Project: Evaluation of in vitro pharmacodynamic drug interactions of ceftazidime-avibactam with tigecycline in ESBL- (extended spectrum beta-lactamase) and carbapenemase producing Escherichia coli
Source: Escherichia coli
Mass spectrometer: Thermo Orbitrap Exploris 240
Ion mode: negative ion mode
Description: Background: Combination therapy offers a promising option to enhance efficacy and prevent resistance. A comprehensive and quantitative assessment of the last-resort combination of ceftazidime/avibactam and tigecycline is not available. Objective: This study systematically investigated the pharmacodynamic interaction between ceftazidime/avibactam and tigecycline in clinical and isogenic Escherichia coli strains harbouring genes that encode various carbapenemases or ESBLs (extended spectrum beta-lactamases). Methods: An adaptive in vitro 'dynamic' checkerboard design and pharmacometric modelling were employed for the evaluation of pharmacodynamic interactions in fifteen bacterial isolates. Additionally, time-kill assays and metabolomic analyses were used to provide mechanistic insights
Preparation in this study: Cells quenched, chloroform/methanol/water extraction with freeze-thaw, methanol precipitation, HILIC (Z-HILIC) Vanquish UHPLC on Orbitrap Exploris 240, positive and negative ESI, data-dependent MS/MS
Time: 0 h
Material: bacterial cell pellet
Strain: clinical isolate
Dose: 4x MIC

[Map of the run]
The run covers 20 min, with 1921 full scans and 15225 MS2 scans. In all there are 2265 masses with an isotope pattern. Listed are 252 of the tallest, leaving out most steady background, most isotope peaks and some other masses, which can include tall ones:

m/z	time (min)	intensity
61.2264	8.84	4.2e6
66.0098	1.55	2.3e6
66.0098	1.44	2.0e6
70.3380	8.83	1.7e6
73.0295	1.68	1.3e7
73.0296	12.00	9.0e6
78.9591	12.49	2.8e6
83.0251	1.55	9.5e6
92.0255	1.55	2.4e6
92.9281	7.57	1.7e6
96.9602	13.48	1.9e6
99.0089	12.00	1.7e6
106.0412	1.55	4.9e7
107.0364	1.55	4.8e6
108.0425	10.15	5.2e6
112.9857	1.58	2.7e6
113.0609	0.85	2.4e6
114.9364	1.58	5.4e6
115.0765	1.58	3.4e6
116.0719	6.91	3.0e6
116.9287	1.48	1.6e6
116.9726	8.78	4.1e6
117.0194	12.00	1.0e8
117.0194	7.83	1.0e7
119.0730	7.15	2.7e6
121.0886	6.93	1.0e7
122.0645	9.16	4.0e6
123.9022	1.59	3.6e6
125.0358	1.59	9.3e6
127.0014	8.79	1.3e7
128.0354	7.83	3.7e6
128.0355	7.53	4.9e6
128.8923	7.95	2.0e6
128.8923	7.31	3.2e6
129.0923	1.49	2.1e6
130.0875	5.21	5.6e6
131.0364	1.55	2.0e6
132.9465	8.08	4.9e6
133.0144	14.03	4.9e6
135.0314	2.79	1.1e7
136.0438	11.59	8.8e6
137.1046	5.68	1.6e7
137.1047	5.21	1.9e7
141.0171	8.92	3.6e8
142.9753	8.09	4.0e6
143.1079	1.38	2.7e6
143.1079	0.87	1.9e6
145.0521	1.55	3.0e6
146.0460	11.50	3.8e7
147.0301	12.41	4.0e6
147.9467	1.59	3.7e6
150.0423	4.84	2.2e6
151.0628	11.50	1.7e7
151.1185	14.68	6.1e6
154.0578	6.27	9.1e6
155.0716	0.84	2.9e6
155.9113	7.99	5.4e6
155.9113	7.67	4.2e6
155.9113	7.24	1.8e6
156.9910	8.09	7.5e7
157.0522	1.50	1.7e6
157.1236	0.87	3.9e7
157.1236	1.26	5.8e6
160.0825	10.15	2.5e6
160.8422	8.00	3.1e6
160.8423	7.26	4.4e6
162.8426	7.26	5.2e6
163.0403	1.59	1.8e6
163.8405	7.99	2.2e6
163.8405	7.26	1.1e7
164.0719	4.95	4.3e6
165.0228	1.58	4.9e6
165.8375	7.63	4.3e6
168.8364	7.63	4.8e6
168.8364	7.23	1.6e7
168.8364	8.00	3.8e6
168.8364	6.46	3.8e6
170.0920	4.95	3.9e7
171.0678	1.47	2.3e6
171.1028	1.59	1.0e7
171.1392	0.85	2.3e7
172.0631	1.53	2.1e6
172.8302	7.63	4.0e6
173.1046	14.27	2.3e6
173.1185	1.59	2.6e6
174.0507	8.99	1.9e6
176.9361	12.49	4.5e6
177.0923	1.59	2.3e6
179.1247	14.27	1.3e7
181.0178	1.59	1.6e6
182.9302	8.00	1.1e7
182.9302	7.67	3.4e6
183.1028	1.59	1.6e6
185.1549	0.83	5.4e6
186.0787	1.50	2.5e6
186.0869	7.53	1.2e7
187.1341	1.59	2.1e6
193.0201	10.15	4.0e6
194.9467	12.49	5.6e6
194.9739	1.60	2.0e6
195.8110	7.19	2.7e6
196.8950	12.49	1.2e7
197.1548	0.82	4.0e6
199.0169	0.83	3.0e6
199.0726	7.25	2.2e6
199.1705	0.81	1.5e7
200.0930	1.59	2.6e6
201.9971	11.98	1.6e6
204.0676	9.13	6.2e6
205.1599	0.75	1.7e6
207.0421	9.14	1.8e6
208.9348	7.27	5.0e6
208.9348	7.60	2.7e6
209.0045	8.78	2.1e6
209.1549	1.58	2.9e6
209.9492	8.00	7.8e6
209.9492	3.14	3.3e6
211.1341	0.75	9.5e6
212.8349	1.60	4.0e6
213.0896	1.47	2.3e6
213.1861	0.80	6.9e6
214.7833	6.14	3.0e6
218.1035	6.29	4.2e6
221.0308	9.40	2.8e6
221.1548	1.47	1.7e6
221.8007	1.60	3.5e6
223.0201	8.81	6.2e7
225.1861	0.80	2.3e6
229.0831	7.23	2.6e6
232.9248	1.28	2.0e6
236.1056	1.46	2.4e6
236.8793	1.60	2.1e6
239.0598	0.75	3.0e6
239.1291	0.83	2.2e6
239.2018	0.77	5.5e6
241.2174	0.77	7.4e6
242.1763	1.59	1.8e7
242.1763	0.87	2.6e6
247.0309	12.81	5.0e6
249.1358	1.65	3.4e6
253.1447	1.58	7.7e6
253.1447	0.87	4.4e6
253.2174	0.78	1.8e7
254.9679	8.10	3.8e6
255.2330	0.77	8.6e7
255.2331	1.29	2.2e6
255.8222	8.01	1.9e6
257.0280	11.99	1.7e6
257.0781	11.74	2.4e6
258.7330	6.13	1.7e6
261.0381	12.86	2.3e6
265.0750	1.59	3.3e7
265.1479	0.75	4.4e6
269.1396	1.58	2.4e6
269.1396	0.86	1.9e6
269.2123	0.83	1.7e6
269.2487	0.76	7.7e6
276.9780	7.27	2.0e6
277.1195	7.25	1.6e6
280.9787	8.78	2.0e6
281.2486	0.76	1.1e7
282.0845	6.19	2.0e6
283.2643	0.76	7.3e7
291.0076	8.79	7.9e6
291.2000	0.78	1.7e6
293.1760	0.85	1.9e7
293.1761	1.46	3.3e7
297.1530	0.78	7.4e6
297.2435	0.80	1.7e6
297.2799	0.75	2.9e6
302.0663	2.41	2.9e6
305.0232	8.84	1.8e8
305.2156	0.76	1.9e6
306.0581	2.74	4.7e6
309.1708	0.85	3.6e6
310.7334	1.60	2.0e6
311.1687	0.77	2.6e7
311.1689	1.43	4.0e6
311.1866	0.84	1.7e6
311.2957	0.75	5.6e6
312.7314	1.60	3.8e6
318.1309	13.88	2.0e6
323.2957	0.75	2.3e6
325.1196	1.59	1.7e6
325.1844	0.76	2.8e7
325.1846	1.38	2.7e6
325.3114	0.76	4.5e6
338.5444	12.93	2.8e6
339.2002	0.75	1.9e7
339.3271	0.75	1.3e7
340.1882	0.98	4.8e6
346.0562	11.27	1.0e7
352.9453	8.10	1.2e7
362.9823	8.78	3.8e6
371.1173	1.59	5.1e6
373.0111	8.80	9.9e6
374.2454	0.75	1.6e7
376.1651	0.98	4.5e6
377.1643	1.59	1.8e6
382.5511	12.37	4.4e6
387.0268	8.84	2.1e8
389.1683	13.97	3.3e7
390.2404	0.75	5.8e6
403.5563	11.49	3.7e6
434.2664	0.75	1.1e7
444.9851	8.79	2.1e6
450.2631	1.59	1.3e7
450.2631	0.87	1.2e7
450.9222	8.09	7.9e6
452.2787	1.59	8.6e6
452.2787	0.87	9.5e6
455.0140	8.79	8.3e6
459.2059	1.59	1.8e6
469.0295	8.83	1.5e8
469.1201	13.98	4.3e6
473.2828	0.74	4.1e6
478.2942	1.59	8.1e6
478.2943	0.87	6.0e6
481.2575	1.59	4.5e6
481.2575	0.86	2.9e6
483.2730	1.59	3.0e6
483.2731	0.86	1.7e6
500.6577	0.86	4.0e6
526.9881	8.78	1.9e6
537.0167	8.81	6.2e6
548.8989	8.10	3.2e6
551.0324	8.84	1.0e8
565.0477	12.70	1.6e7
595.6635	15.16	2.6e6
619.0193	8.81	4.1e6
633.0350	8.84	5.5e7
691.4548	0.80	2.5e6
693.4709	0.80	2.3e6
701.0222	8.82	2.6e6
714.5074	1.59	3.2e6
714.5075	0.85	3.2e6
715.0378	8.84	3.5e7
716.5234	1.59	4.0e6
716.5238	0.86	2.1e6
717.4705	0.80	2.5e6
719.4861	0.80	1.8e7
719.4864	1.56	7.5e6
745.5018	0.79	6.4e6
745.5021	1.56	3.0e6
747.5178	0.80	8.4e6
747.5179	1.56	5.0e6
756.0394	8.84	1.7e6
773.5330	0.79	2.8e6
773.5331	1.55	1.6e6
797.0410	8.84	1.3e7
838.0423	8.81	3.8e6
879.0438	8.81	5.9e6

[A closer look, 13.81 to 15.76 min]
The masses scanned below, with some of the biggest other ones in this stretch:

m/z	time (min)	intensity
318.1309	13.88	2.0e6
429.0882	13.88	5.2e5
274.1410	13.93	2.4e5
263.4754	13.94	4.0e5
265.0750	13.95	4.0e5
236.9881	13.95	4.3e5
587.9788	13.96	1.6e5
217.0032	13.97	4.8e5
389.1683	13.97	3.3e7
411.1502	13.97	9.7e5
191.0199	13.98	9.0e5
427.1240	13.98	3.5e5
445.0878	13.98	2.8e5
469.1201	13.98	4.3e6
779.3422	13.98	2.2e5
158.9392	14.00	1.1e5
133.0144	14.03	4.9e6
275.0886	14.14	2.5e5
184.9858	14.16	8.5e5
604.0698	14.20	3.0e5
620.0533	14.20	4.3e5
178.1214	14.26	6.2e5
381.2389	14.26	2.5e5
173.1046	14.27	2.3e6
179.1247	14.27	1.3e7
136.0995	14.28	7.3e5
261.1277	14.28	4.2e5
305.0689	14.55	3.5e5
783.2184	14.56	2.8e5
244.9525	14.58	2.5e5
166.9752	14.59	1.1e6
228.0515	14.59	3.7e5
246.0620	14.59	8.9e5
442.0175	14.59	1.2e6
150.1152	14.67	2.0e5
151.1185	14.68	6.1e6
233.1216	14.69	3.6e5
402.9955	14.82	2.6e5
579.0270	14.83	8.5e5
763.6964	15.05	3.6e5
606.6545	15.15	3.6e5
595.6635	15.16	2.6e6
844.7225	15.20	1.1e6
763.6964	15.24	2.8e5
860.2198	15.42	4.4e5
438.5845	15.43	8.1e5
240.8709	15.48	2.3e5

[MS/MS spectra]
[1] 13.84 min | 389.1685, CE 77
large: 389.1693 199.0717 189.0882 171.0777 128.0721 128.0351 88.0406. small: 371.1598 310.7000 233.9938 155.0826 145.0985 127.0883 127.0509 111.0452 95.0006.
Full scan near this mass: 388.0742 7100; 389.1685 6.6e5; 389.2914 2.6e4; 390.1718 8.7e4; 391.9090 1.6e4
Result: [M-H]- of C15H26N4O8; probably alanyl-gamma-glutamyl-meso-diaminopimelic acid, CC(N)C(=O)NC(CCC(=O)NC(CCCC(N)C(=O)O)C(=O)O)C(=O)O or a near isomer.
Fragment ions: 88.0406 C3H6NO2- | 127.0509 C5H7N2O2- | 127.0883 C6H11N2O- | 128.0351 C5H6NO3- | 128.0721 C6H10NO2- | 145.0985 C6H13N2O2- | 155.0826 C7H11N2O2- | 171.0777 C7H11N2O3- | 189.0882 C7H13N2O4- | 199.0717 C8H11N2O4- | 389.1693 C15H25N4O8- precursor

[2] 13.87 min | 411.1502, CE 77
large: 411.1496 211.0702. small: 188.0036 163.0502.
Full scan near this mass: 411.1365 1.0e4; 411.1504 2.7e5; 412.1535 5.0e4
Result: Comes out with scan 1, and the two masses fit one molecule, C15H26N4O8, as [M-H]- there and [M+Na-2H]- here. [M+Na-2H]- of C15H26N4O8; probably alanyl-gamma-glutamyl-meso-diaminopimelic acid, CC(N)C(=O)NC(CCC(=O)NC(CCCC(N)C(=O)O)C(=O)O)C(=O)O or a near isomer. Another ion of the same compound would help confirm this.
Fragment ions: 211.0702 C7H12N2NaO4- | 411.1496 C15H24N4NaO8- precursor

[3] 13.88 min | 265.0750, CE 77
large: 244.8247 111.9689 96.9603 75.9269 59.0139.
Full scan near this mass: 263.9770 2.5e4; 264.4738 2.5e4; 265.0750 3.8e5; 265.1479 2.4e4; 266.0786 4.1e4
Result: Ion formula probably C10H17O6S-. A better scan would help confirm this.
Fragment ions: 59.0139 C2H3O2- | 96.9603 HO4S-

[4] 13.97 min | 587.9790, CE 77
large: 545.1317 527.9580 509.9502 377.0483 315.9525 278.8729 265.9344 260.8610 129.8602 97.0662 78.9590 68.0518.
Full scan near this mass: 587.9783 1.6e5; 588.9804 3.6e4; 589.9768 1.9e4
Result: Likely inorganic or metal-containing ion.

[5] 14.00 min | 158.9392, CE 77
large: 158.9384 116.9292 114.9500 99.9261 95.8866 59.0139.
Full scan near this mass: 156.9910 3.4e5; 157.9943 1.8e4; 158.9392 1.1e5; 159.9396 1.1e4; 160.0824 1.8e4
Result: Likely inorganic or metal-containing ion.

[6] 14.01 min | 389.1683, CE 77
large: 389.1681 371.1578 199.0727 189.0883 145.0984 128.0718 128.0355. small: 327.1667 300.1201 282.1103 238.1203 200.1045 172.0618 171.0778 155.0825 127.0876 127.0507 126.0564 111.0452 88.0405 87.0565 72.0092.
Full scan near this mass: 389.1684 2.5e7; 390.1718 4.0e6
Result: [M-H]- of C15H26N4O8; probably alanyl-gamma-glutamyl-meso-diaminopimelic acid, CC(N)C(=O)NC(CCC(=O)NC(CCCC(N)C(=O)O)C(=O)O)C(=O)O or a near isomer.
Fragment ions: 88.0405 C3H6NO2- | 127.0876 C6H11N2O- | 128.0355 C5H6NO3- | 128.0718 C6H10NO2- | 145.0984 C6H13N2O2- | 155.0825 C7H11N2O2- | 171.0778 C7H11N2O3- | 189.0883 C7H13N2O4- | 199.0727 C8H11N2O4- | 371.1578 C15H23N4O7- (loss of H2O) | 389.1681 C15H25N4O8- precursor

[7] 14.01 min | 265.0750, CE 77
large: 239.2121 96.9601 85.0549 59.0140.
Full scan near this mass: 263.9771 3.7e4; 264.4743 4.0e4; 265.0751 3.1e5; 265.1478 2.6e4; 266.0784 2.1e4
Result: Ion formula probably C10H17O6S-. A better scan would help confirm this.
Fragment ions: 59.0140 C2H3O2- | 96.9601 HO4S-

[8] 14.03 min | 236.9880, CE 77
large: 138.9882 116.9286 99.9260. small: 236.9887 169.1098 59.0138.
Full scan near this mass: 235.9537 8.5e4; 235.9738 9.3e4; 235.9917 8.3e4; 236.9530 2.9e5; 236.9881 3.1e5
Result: Likely inorganic or metal-containing ion. The spectrum may be mixed.

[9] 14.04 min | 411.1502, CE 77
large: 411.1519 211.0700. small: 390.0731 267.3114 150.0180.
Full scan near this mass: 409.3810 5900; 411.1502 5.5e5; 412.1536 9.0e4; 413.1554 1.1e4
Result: Comes out with scan 1, and the two masses fit one molecule, C15H26N4O8, as [M-H]- there and [M+Na-2H]- here. [M+Na-2H]- of C15H26N4O8; probably alanyl-gamma-glutamyl-meso-diaminopimelic acid, CC(N)C(=O)NC(CCC(=O)NC(CCCC(N)C(=O)O)C(=O)O)C(=O)O or a near isomer. Another ion of the same compound would help confirm this.
Fragment ions: 150.0180 C5H5NNaO3- | 211.0700 C7H12N2NaO4- | 411.1519 C15H24N4NaO8- precursor

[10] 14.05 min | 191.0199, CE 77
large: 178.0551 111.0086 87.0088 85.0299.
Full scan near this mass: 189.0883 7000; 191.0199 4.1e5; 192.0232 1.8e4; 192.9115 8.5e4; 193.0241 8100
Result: [M-H]- of C6H8O7; probably Citric acid, O=C(O)CC(O)(CC(=O)O)C(=O)O or a near isomer. Class: Carboxylic acids and derivatives.
Fragment ions: 85.0299 C4H5O2- | 87.0088 C3H3O3- | 111.0086 C5H3O3- (loss of CH4O4)
Ranked candidates for C6H8O7 [M-H]-: Citric acid, O=C(O)CC(O)(CC(=O)O)C(=O)O (0.44) | none of these (0.56)

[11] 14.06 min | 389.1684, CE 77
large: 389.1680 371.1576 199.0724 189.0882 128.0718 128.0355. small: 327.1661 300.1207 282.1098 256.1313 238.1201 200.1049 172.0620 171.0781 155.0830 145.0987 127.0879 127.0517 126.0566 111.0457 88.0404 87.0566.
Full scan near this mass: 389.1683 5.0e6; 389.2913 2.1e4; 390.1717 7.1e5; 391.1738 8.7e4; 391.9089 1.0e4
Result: [M-H]- of C15H26N4O8; probably alanyl-gamma-glutamyl-meso-diaminopimelic acid, CC(N)C(=O)NC(CCC(=O)NC(CCCC(N)C(=O)O)C(=O)O)C(=O)O or a near isomer.
Fragment ions: 88.0404 C3H6NO2- | 127.0879 C6H11N2O- | 128.0355 C5H6NO3- | 128.0718 C6H10NO2- | 145.0987 C6H13N2O2- | 155.0830 C7H11N2O2- | 171.0781 C7H11N2O3- | 189.0882 C7H13N2O4- | 199.0724 C8H11N2O4- | 371.1576 C15H23N4O7- (loss of H2O) | 389.1680 C15H25N4O8- precursor

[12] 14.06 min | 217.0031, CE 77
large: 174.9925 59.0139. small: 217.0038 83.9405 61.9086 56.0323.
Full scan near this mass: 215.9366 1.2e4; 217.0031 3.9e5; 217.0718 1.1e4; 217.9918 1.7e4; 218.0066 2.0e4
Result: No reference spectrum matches. Formula: undetermined. Neutral losses: C2H2O to 174.9925.

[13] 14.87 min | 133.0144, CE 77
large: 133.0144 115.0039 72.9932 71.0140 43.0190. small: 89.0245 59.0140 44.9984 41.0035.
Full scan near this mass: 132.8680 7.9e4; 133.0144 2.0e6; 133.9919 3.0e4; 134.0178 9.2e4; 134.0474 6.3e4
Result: [M-H]- of Malic acid (C4H6O5); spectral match. O=C(O)CC(O)C(=O)O No standard was run, so an isomer is possible.
Fragment ions: 41.0035 C2HO- (loss of C2H4O4) | 43.0190 C2H3O- (loss of C2H2O4) | 44.9984 CHO2- (loss of C3H4O3) | 59.0140 C2H3O2- acetate or sugar cross-ring ion | 71.0140 C3H3O2- (loss of CH2O3) | 72.9932 C2HO3- (loss of C2H4O2) | 89.0245 C3H5O3- (loss of CO2) | 115.0039 C4H3O4- (loss of H2O) | 133.0144 C4H5O5- precursor

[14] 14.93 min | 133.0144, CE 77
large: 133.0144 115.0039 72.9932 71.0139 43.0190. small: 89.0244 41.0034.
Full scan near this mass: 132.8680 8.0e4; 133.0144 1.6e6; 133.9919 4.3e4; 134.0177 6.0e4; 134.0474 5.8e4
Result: Malic acid, C4H6O5, [M-H]-, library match (level 2). SMILES O=C(O)CC(O)C(=O)O.
Fragment ions: 41.0034 C2HO- (loss of C2H4O4) | 43.0190 C2H3O- (loss of C2H2O4) | 71.0139 C3H3O2- (loss of CH2O3) | 72.9932 C2HO3- (loss of C2H4O2) | 89.0244 C3H5O3- (loss of CO2) | 115.0039 C4H3O4- (loss of H2O) | 133.0144 C4H5O5- precursor

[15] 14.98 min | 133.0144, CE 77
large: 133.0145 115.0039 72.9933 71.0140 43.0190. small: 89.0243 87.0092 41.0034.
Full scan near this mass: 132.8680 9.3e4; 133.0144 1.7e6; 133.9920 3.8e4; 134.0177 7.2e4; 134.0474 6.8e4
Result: Malic acid, C4H6O5, [M-H]-, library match (level 2). SMILES O=C(O)CC(O)C(=O)O.
Fragment ions: 41.0034 C2HO- (loss of C2H4O4) | 43.0190 C2H3O- (loss of C2H2O4) | 71.0140 C3H3O2- (loss of CH2O3) | 72.9933 C2HO3- (loss of C2H4O2) | 87.0092 C3H3O3- (loss of CH2O2) | 89.0243 C3H5O3- (loss of CO2) | 115.0039 C4H3O4- (loss of H2O) | 133.0145 C4H5O5- precursor

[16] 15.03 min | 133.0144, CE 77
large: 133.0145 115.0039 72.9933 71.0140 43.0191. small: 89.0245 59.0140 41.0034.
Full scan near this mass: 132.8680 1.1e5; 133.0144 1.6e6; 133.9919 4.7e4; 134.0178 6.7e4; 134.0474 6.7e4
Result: C4H6O5, seen as [M-H]-. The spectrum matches Malic acid, O=C(O)CC(O)C(=O)O (MSI level 2).
Fragment ions: 41.0034 C2HO- (loss of C2H4O4) | 43.0191 C2H3O- (loss of C2H2O4) | 59.0140 C2H3O2- acetate or sugar cross-ring ion | 71.0140 C3H3O2- (loss of CH2O3) | 72.9933 C2HO3- (loss of C2H4O2) | 89.0245 C3H5O3- (loss of CO2) | 115.0039 C4H3O4- (loss of H2O) | 133.0145 C4H5O5- precursor

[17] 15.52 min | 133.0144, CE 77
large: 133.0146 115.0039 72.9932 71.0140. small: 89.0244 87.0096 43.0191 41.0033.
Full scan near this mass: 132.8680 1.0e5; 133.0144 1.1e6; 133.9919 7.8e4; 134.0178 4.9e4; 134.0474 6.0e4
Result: [M-H]-, C4H6O5, O=C(O)CC(O)C(=O)O, Malic acid [level 2]. (Organic acids and derivatives / Hydroxy acids and derivatives).
Fragment ions: 41.0033 C2HO- (loss of C2H4O4) | 43.0191 C2H3O- (loss of C2H2O4) | 71.0140 C3H3O2- (loss of CH2O3) | 72.9932 C2HO3- (loss of C2H4O2) | 87.0096 C3H3O3- (loss of CH2O2) | 89.0244 C3H5O3- (loss of CO2) | 115.0039 C4H3O4- (loss of H2O) | 133.0146 C4H5O5- precursor

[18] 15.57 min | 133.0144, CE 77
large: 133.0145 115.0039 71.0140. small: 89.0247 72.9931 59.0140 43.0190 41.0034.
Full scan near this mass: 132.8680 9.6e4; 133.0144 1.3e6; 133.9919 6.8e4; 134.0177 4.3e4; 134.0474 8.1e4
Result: Level 2: Malic acid | C4H6O5 | [M-H]- | O=C(O)CC(O)C(=O)O.
Fragment ions: 41.0034 C2HO- (loss of C2H4O4) | 43.0190 C2H3O- (loss of C2H2O4) | 59.0140 C2H3O2- acetate or sugar cross-ring ion | 71.0140 C3H3O2- (loss of CH2O3) | 72.9931 C2HO3- (loss of C2H4O2) | 89.0247 C3H5O3- (loss of CO2) | 115.0039 C4H3O4- (loss of H2O) | 133.0145 C4H5O5- precursor

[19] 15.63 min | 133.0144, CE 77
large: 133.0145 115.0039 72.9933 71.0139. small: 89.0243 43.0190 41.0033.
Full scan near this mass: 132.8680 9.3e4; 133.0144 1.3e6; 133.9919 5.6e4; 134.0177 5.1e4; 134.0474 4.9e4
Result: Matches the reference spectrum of Malic acid. Formula C4H6O5, ion [M-H]-, structure O=C(O)CC(O)C(=O)O. Class: Organic acids and derivatives > Hydroxy acids and derivatives.
Fragment ions: 41.0033 C2HO- (loss of C2H4O4) | 43.0190 C2H3O- (loss of C2H2O4) | 71.0139 C3H3O2- (loss of CH2O3) | 72.9933 C2HO3- (loss of C2H4O2) | 89.0243 C3H5O3- (loss of CO2) | 115.0039 C4H3O4- (loss of H2O) | 133.0145 C4H5O5- precursor

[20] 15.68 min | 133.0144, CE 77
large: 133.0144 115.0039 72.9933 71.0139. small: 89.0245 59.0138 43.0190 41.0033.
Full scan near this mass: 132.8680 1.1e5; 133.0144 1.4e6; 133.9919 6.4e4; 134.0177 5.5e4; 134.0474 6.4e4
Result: [M-H]-, C4H6O5, O=C(O)CC(O)C(=O)O, Malic acid [level 2] Stereochemistry is not determined. Class: Organic acids and derivatives / Hydroxy acids and derivatives.
Fragment ions: 41.0033 C2HO- (loss of C2H4O4) | 43.0190 C2H3O- (loss of C2H2O4) | 59.0138 C2H3O2- acetate or sugar cross-ring ion | 71.0139 C3H3O2- (loss of CH2O3) | 72.9933 C2HO3- (loss of C2H4O2) | 89.0245 C3H5O3- (loss of CO2) | 115.0039 C4H3O4- (loss of H2O) | 133.0144 C4H5O5- precursor

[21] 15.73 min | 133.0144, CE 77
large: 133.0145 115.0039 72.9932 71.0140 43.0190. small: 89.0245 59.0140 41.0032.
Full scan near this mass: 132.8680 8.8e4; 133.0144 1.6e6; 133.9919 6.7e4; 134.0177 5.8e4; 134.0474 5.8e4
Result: Neutral formula C4H6O5 ([M-H]-); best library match Malic acid, SMILES O=C(O)CC(O)C(=O)O. Regioisomers cannot be ruled out by MS2.
Fragment ions: 41.0032 C2HO- (loss of C2H4O4) | 43.0190 C2H3O- (loss of C2H2O4) | 59.0140 C2H3O2- acetate or sugar cross-ring ion | 71.0140 C3H3O2- (loss of CH2O3) | 72.9932 C2HO3- (loss of C2H4O2) | 89.0245 C3H5O3- (loss of CO2) | 115.0039 C4H3O4- (loss of H2O) | 133.0145 C4H5O5- precursor

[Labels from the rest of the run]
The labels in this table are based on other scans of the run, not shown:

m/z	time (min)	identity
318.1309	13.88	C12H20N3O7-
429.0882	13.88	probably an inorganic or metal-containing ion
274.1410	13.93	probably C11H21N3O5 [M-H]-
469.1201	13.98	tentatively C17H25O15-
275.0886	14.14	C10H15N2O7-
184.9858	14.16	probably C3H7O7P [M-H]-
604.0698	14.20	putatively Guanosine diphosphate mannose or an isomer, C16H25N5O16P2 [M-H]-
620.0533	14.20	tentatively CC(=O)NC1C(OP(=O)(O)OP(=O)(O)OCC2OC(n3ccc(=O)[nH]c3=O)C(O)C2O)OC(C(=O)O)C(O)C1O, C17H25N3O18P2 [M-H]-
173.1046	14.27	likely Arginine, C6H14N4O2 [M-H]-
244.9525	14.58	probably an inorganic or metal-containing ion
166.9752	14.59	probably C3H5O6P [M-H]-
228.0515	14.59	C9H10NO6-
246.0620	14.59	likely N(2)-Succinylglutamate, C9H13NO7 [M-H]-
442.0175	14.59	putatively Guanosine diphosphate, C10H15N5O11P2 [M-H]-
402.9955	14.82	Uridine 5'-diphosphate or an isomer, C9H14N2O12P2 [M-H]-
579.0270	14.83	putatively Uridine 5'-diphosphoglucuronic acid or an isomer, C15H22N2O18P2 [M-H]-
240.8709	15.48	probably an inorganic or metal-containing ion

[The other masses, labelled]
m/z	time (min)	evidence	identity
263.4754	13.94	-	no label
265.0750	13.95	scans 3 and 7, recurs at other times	tentatively C10H17O6S- (perhaps background, or a peak's tail)
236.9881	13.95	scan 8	probably an inorganic or metal-containing ion
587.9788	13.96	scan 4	probably an inorganic or metal-containing ion
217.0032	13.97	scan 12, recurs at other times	no label (perhaps background, or a peak's tail)
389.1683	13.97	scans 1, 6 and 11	likely alanyl-gamma-glutamyl-meso-diaminopimelic acid or an isomer, C15H26N4O8 [M-H]-
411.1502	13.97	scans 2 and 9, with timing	probably [M+Na-2H]- of the molecule that gives 389.1683 (C15H26N4O8)
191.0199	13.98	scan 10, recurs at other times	likely Citric acid or an isomer, C6H8O7 [M-H]- (perhaps background, or a peak's tail)
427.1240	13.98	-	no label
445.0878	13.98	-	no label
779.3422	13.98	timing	probably [2M-H]- of the molecule that gives 389.1683 (C15H26N4O8)
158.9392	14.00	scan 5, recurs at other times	probably an inorganic or metal-containing ion (perhaps background, or a peak's tail)
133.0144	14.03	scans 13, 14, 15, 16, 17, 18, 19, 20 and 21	putatively Malic acid, C4H6O5 [M-H]-
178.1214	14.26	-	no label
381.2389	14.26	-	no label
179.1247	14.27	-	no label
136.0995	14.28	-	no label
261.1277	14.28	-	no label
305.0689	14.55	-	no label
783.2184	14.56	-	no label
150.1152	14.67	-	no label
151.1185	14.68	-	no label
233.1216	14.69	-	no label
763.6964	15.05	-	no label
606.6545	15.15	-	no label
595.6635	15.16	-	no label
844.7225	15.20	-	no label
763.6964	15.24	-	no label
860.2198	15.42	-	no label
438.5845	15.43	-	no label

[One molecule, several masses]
- At 13.97 min, 3 masses probably come from one molecule, likely alanyl-gamma-glutamyl-meso-diaminopimelic acid or an isomer (C15H26N4O8): 389.1683 [M-H]-, 411.1502 [M+Na-2H]- and 779.3422 [2M-H]-.